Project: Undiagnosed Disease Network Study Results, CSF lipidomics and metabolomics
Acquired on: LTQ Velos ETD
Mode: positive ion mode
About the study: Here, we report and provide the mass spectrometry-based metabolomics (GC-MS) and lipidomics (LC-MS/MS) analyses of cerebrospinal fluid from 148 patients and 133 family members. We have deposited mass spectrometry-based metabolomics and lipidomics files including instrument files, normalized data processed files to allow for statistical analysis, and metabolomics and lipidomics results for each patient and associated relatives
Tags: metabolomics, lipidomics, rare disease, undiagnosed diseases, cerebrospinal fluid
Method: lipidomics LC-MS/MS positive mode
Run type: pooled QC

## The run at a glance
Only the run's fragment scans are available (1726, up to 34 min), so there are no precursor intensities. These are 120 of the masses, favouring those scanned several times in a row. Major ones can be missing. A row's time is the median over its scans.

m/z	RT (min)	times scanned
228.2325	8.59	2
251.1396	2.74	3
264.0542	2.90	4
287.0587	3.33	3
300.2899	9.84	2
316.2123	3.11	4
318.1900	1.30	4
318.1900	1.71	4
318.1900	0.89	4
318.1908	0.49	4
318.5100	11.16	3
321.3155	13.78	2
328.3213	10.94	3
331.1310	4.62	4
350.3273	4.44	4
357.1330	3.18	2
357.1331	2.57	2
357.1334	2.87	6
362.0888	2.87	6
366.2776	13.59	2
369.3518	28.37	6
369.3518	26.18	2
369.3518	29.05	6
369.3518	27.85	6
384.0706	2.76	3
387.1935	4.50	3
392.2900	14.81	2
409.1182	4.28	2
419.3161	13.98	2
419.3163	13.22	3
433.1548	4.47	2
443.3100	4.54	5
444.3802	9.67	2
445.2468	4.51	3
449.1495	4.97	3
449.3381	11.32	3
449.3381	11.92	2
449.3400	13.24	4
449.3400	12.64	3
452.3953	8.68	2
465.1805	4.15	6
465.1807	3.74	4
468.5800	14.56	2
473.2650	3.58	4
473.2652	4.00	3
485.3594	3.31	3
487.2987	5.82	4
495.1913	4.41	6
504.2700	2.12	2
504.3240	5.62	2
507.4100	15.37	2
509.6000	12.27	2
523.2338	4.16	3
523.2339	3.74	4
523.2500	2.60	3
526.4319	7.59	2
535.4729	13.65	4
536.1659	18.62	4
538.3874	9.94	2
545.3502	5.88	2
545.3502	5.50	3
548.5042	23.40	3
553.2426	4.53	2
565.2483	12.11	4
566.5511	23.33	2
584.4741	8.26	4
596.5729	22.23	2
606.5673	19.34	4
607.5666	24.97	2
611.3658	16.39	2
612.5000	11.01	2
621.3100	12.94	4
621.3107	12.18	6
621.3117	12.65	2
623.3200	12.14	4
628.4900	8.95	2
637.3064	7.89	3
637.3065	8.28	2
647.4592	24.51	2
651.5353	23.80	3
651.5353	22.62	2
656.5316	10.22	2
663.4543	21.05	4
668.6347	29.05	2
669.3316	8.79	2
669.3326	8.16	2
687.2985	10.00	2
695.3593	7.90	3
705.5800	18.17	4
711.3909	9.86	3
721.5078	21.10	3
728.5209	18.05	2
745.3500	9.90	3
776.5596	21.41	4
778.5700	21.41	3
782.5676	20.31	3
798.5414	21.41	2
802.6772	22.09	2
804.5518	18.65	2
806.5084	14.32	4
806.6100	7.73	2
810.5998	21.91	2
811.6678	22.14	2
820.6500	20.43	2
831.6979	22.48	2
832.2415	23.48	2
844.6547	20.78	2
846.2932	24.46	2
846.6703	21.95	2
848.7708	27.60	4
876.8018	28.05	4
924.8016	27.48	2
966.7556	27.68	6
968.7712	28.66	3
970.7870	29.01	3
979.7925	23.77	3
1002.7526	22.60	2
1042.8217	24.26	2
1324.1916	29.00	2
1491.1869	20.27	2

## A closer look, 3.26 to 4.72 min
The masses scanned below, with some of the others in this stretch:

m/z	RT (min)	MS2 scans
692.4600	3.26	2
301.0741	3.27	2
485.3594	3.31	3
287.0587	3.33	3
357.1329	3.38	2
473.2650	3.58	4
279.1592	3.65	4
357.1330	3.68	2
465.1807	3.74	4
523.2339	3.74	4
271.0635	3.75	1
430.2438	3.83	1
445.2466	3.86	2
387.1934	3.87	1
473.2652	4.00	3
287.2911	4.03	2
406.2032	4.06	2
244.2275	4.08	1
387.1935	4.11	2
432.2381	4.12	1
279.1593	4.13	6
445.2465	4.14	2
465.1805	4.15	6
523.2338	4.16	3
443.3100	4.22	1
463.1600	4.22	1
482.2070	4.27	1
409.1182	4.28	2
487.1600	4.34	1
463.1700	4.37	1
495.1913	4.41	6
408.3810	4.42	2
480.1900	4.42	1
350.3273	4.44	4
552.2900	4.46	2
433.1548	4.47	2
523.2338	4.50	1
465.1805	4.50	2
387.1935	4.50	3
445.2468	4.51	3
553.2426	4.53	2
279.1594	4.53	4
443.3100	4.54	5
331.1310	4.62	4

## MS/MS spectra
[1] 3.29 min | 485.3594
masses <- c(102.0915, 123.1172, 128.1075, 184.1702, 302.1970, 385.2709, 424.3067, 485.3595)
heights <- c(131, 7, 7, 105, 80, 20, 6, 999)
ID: Ion C26H49N2O6+, likely [M+H]+ of C26H48N2O6; structure open. Estimated probability 0.99. Likely class: Piperidines.
Chance of each structure for C26H48N2O6 [M+H]+:
  0.49 CC1(C)CC(OC(=O)CCC(=O)OC2CC(C)(C)N(CCO)C(C)(C)C2)CC(C)(C)N1CCO
  0.05 CCON1C(C)(C)CC(OC(=O)CCC(=O)OC2CC(C)(C)N(OCC)C(C)(C)C2)CC1(C)C
  0.46 not listed
Peak formulas, by exact mass:
  102.0915 C5H12NO+
  123.1172 C9H15+
  128.1075 C7H14NO+
  184.1702 C11H22NO+
  302.1970 C15H28NO5+ (loss of C11H21NO)
  385.2709 C20H37N2O5+ (loss of C6H12O)
  424.3067 C24H42NO5+ (loss of C2H7NO)
  485.3595 C26H49N2O6+ precursor

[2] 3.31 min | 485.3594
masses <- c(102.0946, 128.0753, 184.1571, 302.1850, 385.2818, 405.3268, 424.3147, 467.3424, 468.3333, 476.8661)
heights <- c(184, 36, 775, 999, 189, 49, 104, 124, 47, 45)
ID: Tentative formulas, best first: C26H49N2O6+, score 0.31.

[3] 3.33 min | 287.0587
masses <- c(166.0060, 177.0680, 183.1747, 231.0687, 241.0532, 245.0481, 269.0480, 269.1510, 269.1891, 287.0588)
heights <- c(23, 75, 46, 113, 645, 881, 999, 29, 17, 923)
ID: [M+H]+ of C15H11ClN2O2. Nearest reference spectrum Oxazepam, O=C1Nc2ccc(Cl)cc2C(c2ccccc2)=NC1O; the fit is partial, so an isomer is as likely. Compound class: Organoheterocyclic compounds / Benzodiazepines.
Peak formulas, by exact mass:
  166.0060 C8H5ClNO+ (loss of C7H7NO)
  231.0687 C13H12ClN2+ (loss of C2O2)
  241.0532 C14H10ClN2+ (loss of CH2O2)
  269.0480 C15H10ClN2O+ (loss of H2O)
  287.0588 C15H12ClN2O2+ precursor

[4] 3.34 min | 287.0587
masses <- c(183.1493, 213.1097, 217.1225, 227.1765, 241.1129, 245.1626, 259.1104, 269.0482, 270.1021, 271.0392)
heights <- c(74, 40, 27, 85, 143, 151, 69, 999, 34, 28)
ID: Ion formula probably C15H12ClN2O2+. Estimated probability 0.66.
Peak formulas, by exact mass:
  269.0482 C15H10ClN2O+ (loss of H2O)

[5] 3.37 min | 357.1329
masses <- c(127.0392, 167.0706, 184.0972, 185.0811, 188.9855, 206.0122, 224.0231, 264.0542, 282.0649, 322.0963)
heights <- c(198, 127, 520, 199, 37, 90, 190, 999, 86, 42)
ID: Level 2: topiramate | C12H21NO8S | [M+NH4]+ | CC1(C)OC2COC3(COS(N)(=O)=O)OC(C)(C)OC3C2O1 No standard was run, so an isomer is possible. Belongs to Organoheterocyclic compounds > Dioxolopyrans.
Peak formulas, by exact mass:
  127.0392 C6H7O3+
  167.0706 C9H11O3+
  184.0972 C9H14NO3+
  185.0811 C9H13O4+
  224.0231 C6H10NO6S+ (loss of C6H15NO2)
  264.0542 C9H14NO6S+
  282.0649 C9H16NO7S+ (loss of C3H9NO)
  322.0963 C12H20NO7S+ (loss of H2O + NH3)

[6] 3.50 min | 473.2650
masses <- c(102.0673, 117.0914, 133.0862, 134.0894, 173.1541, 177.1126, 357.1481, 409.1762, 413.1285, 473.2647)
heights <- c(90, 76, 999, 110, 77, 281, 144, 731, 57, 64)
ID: Low-mass fragments fit 173.1541 C10H21O2+, 133.0862 C6H13O3+, 117.0914 C6H13O2+.

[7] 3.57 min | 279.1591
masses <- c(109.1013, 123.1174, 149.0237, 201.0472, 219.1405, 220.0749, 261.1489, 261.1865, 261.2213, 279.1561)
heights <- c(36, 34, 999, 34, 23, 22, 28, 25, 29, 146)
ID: Tentatively Dibutyl phthalate, CCCCOC(=O)c1ccccc1C(=O)OCCCC or a related isomer (C16H22O4, [M+H]+). Estimated probability 0.51. Likely class: Benzene and substituted derivatives.
Peak formulas, by exact mass:
  149.0237 C8H5O3+ (loss of C8H18O)

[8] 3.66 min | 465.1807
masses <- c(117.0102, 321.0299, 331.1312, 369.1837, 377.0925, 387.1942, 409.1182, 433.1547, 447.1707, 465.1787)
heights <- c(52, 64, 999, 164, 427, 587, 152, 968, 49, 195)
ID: Mass differences fit CH4O to 433.1547, C4H8 to 409.1182. Tentative formulas, best first: C20H35O8P2+, score 0.79. The first would be C20H34O8P2 as [M+H]+. Assuming C20H35O8P2+: fragment formulas: 447.1707 C20H33O7P2+, 433.1547 C19H31O7P2+, 409.1182 C16H27O8P2+, 377.0925 C15H23O7P2+, 369.1837 C19H30O5P+, 321.0299 C11H15O7P2+.

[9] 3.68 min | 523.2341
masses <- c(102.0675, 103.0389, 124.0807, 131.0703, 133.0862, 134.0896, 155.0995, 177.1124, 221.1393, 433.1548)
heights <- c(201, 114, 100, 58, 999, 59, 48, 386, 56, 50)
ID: Low-mass fragments fit 133.0862 C6H13O3+, 131.0703 C6H11O3+, 103.0389 C4H7O3+.

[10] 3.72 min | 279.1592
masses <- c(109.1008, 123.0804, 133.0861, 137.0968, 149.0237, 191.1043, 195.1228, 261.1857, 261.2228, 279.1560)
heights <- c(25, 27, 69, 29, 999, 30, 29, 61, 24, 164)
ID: Ion C16H23O4+, likely [M+H]+ of C16H22O4; structure open. Estimated probability 0.96. Likely class: Benzene and substituted derivatives.
Peak formulas, by exact mass:
  149.0237 C8H5O3+ (loss of C8H18O)

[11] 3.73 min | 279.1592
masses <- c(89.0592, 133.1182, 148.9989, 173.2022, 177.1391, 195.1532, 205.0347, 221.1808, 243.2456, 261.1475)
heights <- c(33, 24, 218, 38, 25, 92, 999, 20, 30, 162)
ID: Composition C16H23O4+; not identified further. A better scan would help confirm this. Much of the strong signal is not assigned to this ion.

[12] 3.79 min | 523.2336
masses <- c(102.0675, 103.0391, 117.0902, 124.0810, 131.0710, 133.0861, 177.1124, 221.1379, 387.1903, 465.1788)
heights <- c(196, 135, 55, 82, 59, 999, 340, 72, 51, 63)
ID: Low-mass fragments fit 133.0861 C6H13O3+, 131.0710 C6H11O3+, 103.0391 C4H7O3+.

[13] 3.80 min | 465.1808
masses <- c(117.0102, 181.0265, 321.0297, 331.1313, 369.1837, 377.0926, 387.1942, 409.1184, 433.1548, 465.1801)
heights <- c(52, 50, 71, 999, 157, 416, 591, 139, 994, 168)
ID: Mass differences fit CH4O to 433.1548, C4H8 to 409.1184. Tentative formulas, best first: C20H35O8P2+, score 0.78. The first would be C20H34O8P2 as [M+H]+. Assuming C20H35O8P2+: assigned ions: 433.1548 C19H31O7P2+, 409.1184 C16H27O8P2+, 377.0926 C15H23O7P2+, 369.1837 C19H30O5P+, 321.0297 C11H15O7P2+, 181.0265 C5H10O5P+.

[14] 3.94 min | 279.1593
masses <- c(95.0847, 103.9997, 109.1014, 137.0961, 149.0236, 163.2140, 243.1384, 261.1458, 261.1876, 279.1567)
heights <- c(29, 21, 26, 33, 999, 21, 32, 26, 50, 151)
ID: Tentatively Dibutyl phthalate, CCCCOC(=O)c1ccccc1C(=O)OCCCC or a related isomer (C16H22O4, [M+H]+). Estimated probability 0.51. Likely class: Benzene and substituted derivatives.
Peak formulas, by exact mass:
  149.0236 C8H5O3+ (loss of C8H18O)
  279.1567 C16H23O4+ precursor

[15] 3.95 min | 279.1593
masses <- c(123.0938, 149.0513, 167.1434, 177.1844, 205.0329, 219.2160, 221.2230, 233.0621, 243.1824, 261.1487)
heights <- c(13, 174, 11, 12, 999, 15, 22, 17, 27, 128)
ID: Composition C16H23O4+; not identified further. A better scan would help confirm this. Much of the strong signal is not assigned to this ion.

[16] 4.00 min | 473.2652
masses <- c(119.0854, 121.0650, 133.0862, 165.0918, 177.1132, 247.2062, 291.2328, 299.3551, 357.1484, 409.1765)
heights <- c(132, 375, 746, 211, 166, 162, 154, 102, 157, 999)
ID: Low-mass fragments fit 165.0918 C10H13O2+, 133.0862 C6H13O3+, 121.0650 C8H9O+, 119.0854 C9H11+.

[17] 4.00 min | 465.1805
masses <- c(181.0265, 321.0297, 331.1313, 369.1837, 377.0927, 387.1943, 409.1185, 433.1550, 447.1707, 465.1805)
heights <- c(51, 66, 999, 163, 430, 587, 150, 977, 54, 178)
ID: Mass differences fit CH4O to 433.1550, C4H8 to 409.1185. Tentative formulas, best first: C20H35O8P2+, score 0.82. The first would be C20H34O8P2 as [M+H]+. Assuming C20H35O8P2+: assigned product ions: 447.1707 C20H33O7P2+, 433.1550 C19H31O7P2+, 409.1185 C16H27O8P2+, 377.0927 C15H23O7P2+, 369.1837 C19H30O5P+, 321.0297 C11H15O7P2+, 181.0265 C5H10O5P+.

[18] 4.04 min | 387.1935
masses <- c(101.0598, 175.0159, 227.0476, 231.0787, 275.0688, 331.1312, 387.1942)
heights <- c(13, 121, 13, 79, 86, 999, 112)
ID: Mass differences fit C4H8 to 331.1312. Tentative formulas, best first: C19H32O6P+, score 0.61; C24H28NaO3+, score 0.10. The first would be C19H31O6P as [M+H]+. Assuming C19H32O6P+: assigned product ions: 331.1312 C15H24O6P+, 275.0688 C11H16O6P+, 231.0787 C10H16O4P+, 175.0159 C6H8O4P+.

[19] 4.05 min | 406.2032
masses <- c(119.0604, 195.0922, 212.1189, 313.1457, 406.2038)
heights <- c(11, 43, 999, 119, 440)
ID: Composition C26H24N5+; not identified further. Estimated probability 0.98. Likely class: Benzene and substituted derivatives.
Peak formulas, by exact mass:
  195.0922 C13H11N2+
  212.1189 C13H14N3+ (loss of C13H10N2)
  313.1457 C20H17N4+ (loss of C6H7N)
  406.2038 C26H24N5+ precursor

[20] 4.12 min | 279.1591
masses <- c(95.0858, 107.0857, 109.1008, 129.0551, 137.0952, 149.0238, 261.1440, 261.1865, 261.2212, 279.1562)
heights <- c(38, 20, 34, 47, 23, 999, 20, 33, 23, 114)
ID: Tentatively Dibutyl phthalate, CCCCOC(=O)c1ccccc1C(=O)OCCCC or a related isomer (C16H22O4, [M+H]+). Estimated probability 0.51. Likely class: Benzene and substituted derivatives.
Peak formulas, by exact mass:
  129.0551 C6H9O3+ (loss of C10H14O)
  149.0238 C8H5O3+ (loss of C8H18O)

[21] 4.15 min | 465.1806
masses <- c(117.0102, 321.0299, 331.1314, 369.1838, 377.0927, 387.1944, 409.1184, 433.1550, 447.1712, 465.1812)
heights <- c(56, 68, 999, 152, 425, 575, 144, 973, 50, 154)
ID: Mass differences fit CH4O to 433.1550, C4H8 to 409.1184. Tentative formulas, best first: C20H35O8P2+, score 0.81. The first would be C20H34O8P2 as [M+H]+. Assuming C20H35O8P2+: assigned ions: 447.1712 C20H33O7P2+, 433.1550 C19H31O7P2+, 409.1184 C16H27O8P2+, 377.0927 C15H23O7P2+, 369.1838 C19H30O5P+, 321.0299 C11H15O7P2+.

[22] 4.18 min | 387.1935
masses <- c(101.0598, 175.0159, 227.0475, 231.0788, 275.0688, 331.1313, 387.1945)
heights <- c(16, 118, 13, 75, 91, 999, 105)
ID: Mass differences fit C4H8 to 331.1313. Tentative formulas, best first: C19H32O6P+, score 0.61; C24H28NaO3+, score 0.10. The first would be C19H31O6P as [M+H]+. Assuming C19H32O6P+: peaks explained: 331.1313 C15H24O6P+, 275.0688 C11H16O6P+, 231.0788 C10H16O4P+, 175.0159 C6H8O4P+.

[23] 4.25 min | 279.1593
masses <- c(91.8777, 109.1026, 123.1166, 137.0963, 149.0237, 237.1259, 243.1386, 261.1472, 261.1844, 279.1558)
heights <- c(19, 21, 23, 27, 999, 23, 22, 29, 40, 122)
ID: Ion C16H23O4+, likely [M+H]+ of C16H22O4; structure open. A better scan would help confirm this. Estimated probability 0.87.
Chance of each structure for C16H22O4 [M+H]+:
  0.22 Dibutyl phthalate, CCCCOC(=O)c1ccccc1C(=O)OCCCC
  0.09 Diisobutyl phthalate, CC(C)COC(=O)c1ccccc1C(=O)OCC(C)C
  0.69 not listed
Peak formulas, by exact mass:
  149.0237 C8H5O3+ (loss of C8H18O)

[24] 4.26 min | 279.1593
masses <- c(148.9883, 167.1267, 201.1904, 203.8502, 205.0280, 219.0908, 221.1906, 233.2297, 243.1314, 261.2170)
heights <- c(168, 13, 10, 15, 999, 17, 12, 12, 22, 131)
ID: Composition C16H23O4+; not identified further. A better scan would help confirm this. Much of the strong signal is not assigned to this ion.

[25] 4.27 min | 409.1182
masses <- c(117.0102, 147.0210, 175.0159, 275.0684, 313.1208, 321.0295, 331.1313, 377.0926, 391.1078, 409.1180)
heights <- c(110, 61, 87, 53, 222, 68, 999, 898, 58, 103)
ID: Reads as metal adduct ion. Estimated probability 0.80.

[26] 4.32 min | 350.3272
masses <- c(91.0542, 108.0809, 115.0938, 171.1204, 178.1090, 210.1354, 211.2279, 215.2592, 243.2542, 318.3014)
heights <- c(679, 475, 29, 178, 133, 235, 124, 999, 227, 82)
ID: Low-mass fragments fit 108.0809 C7H10N+, 91.0542 C7H7+.

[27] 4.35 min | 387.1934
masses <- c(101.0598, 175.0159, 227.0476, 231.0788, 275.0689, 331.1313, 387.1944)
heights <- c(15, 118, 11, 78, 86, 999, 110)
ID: Mass differences fit C4H8 to 331.1313. Tentative formulas, best first: C19H32O6P+, score 0.61; C24H28NaO3+, score 0.10. The first would be C19H31O6P as [M+H]+. Assuming C19H32O6P+: fragment formulas: 331.1313 C15H24O6P+, 275.0689 C11H16O6P+, 231.0788 C10H16O4P+, 175.0159 C6H8O4P+.

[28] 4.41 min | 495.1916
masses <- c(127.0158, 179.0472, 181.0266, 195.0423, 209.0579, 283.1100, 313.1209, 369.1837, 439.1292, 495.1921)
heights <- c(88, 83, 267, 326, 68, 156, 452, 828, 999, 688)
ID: Mass differences fit C4H8 to 439.1292. Tentative formulas, best first: C21H37O9P2+, score 0.79. The first would be C21H36O9P2 as [M+H]+. Assuming C21H37O9P2+: assigned product ions: 439.1292 C17H29O9P2+, 369.1837 C19H30O5P+, 313.1209 C15H22O5P+, 283.1100 C14H20O4P+, 209.0579 C7H14O5P+, 195.0423 C6H12O5P+, 181.0266 C5H10O5P+, 179.0472 C6H12O4P+, 127.0158 C2H8O4P+.

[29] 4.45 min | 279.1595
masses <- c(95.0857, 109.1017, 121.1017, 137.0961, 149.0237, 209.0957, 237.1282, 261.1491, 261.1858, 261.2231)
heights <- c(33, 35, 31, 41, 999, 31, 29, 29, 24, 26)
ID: Tentatively Dibutyl phthalate, CCCCOC(=O)c1ccccc1C(=O)OCCCC or a related isomer (C16H22O4, [M+H]+). Estimated probability 0.50. Likely class: Benzene and substituted derivatives.
Peak formulas, by exact mass:
  137.0961 C9H13O+ (loss of C7H10O3)
  149.0237 C8H5O3+ (loss of C8H18O)

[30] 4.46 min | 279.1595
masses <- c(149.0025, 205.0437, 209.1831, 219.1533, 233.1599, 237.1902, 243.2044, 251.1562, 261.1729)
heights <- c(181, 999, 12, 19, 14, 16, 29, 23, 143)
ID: Composition C16H23O4+; not identified further. A better scan would help confirm this. Much of the strong signal is not assigned to this ion.

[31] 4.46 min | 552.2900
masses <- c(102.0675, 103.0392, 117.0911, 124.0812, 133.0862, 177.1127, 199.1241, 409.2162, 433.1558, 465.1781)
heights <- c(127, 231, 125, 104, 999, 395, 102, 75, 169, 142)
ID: Low-mass fragments fit 133.0862 C6H13O3+, 117.0911 C6H13O2+, 103.0392 C4H7O3+.

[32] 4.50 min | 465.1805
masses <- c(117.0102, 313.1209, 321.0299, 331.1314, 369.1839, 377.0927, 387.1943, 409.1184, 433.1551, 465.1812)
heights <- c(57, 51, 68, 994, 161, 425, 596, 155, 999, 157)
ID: Mass differences fit CH4O to 433.1551, C4H8 to 409.1184. Tentative formulas, best first: C20H35O8P2+, score 0.81. The first would be C20H34O8P2 as [M+H]+. Assuming C20H35O8P2+: peaks explained: 433.1551 C19H31O7P2+, 409.1184 C16H27O8P2+, 377.0927 C15H23O7P2+, 369.1839 C19H30O5P+, 321.0299 C11H15O7P2+, 313.1209 C15H22O5P+.

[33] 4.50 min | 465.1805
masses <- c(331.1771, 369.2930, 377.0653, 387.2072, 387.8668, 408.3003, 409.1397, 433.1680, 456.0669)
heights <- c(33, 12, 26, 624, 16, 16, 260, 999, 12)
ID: No confident match or formula.

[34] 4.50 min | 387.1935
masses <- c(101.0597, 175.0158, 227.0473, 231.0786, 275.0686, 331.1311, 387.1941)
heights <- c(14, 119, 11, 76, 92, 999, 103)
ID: Mass differences fit C4H8 to 331.1311. Tentative formulas, best first: C19H32O6P+, score 0.59; C24H28NaO3+, score 0.09. Assuming C19H32O6P+: assigned product ions: 331.1311 C15H24O6P+, 275.0686 C11H16O6P+, 231.0786 C10H16O4P+, 175.0158 C6H8O4P+.

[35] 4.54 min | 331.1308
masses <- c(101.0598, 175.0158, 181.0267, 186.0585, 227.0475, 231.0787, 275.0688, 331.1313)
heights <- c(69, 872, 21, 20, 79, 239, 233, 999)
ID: Ion formula probably C15H24O6P+. Estimated probability 0.50.
Chance of each structure for C15H23O6P [M+H]+:
  0.15 CCCCOP(=O)(OCC1(CO)COC1)Oc1ccccc1 (in silico)
  0.85 not listed
Peak formulas, by exact mass:
  101.0598 C5H9O2+
  175.0158 C6H8O4P+ (loss of C9H16O2)
  227.0475 C10H12O4P+ (loss of C5H12O2)
  231.0787 C10H16O4P+ (loss of C5H8O2)
  275.0688 C11H16O6P+ (loss of C4H8)
  331.1313 C15H24O6P+ precursor

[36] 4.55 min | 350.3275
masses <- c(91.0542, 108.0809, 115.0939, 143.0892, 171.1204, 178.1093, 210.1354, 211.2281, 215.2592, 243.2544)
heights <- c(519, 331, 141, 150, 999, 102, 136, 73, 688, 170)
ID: Low-mass fragments fit 108.0809 C7H10N+, 91.0542 C7H7+.

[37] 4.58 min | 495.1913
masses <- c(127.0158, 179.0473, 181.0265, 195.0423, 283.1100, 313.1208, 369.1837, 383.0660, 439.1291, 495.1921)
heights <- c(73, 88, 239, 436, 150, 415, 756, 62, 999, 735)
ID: Mass differences fit C4H8 to 439.1291. Tentative formulas, best first: C21H37O9P2+, score 0.84. The first would be C21H36O9P2 as [M+H]+. Assuming C21H37O9P2+: assigned product ions: 439.1291 C17H29O9P2+, 383.0660 C13H21O9P2+, 369.1837 C19H30O5P+, 313.1208 C15H22O5P+, 283.1100 C14H20O4P+, 195.0423 C6H12O5P+, 181.0265 C5H10O5P+, 179.0473 C6H12O4P+, 127.0158 C2H8O4P+.

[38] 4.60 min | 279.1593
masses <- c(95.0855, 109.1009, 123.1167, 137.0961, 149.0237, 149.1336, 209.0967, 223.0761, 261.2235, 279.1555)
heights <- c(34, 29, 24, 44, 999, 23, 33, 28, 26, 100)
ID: Tentatively Dibutyl phthalate, CCCCOC(=O)c1ccccc1C(=O)OCCCC or a related isomer (C16H22O4, [M+H]+). Estimated probability 0.50. Likely class: Benzene and substituted derivatives.
Peak formulas, by exact mass:
  137.0961 C9H13O+ (loss of C7H10O3)
  149.0237 C8H5O3+ (loss of C8H18O)

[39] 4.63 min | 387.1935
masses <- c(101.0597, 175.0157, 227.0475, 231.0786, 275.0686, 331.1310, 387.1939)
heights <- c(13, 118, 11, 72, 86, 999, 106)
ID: Mass differences fit C4H8 to 331.1310. Tentative formulas, best first: C19H32O6P+, score 0.59; C24H28NaO3+, score 0.09. The first would be C19H31O6P as [M+H]+. Assuming C19H32O6P+: fragment formulas: 331.1310 C15H24O6P+, 275.0686 C11H16O6P+, 231.0786 C10H16O4P+, 175.0157 C6H8O4P+.

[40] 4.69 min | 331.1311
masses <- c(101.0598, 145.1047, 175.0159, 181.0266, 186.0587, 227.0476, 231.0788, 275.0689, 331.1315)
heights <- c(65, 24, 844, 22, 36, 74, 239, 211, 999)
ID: Ion formula probably C15H24O6P+. Estimated probability 0.50.
Chance of each structure for C15H23O6P [M+H]+:
  0.15 CCCCOP(=O)(OCC1(CO)COC1)Oc1ccccc1 (in silico)
  0.85 not listed
Peak formulas, by exact mass:
  101.0598 C5H9O2+
  175.0159 C6H8O4P+ (loss of C9H16O2)
  227.0476 C10H12O4P+ (loss of C5H12O2)
  231.0788 C10H16O4P+ (loss of C5H8O2)
  275.0689 C11H16O6P+ (loss of C4H8)
  331.1315 C15H24O6P+ precursor

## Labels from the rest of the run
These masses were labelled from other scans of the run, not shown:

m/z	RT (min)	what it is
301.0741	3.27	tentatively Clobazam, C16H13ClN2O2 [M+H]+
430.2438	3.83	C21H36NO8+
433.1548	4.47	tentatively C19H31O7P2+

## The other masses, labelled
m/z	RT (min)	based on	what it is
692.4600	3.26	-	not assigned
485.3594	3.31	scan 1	probably C26H48N2O6 [M+H]+
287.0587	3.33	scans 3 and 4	tentatively Oxazepam or an isomer, C15H11ClN2O2 [M+H]+
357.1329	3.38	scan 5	putatively topiramate or an isomer, C12H21NO8S [M+NH4]+
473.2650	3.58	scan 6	not assigned
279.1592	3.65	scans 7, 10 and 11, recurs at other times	tentatively Dibutyl phthalate or an isomer, C16H22O4 [M+H]+, usually a lab contaminant (perhaps background, or a peak's tail)
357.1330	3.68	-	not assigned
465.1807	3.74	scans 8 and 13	not assigned
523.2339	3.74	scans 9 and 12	not assigned
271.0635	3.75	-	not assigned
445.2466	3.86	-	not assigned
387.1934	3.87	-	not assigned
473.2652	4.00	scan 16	not assigned
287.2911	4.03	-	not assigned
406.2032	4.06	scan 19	C26H24N5+
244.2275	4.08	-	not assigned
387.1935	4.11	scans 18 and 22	not assigned
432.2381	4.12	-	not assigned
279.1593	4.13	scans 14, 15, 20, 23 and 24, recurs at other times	tentatively Dibutyl phthalate or an isomer, C16H22O4 [M+H]+, usually a lab contaminant (perhaps background, or a peak's tail)
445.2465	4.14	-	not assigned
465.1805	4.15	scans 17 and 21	not assigned
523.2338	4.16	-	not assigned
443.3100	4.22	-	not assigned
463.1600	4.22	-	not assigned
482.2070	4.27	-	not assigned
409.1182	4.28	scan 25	probably a metal adduct ion
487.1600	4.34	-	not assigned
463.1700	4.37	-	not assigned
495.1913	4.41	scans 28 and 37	not assigned
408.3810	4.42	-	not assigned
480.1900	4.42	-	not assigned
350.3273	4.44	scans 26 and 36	not assigned
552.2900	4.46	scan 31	not assigned
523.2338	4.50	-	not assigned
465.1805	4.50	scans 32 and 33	not assigned
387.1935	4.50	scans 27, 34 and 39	not assigned
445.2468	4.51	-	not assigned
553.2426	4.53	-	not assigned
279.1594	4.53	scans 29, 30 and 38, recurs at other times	tentatively Dibutyl phthalate or an isomer, C16H22O4 [M+H]+, usually a lab contaminant (perhaps background, or a peak's tail)
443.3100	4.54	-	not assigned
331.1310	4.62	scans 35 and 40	tentatively C15H24O6P+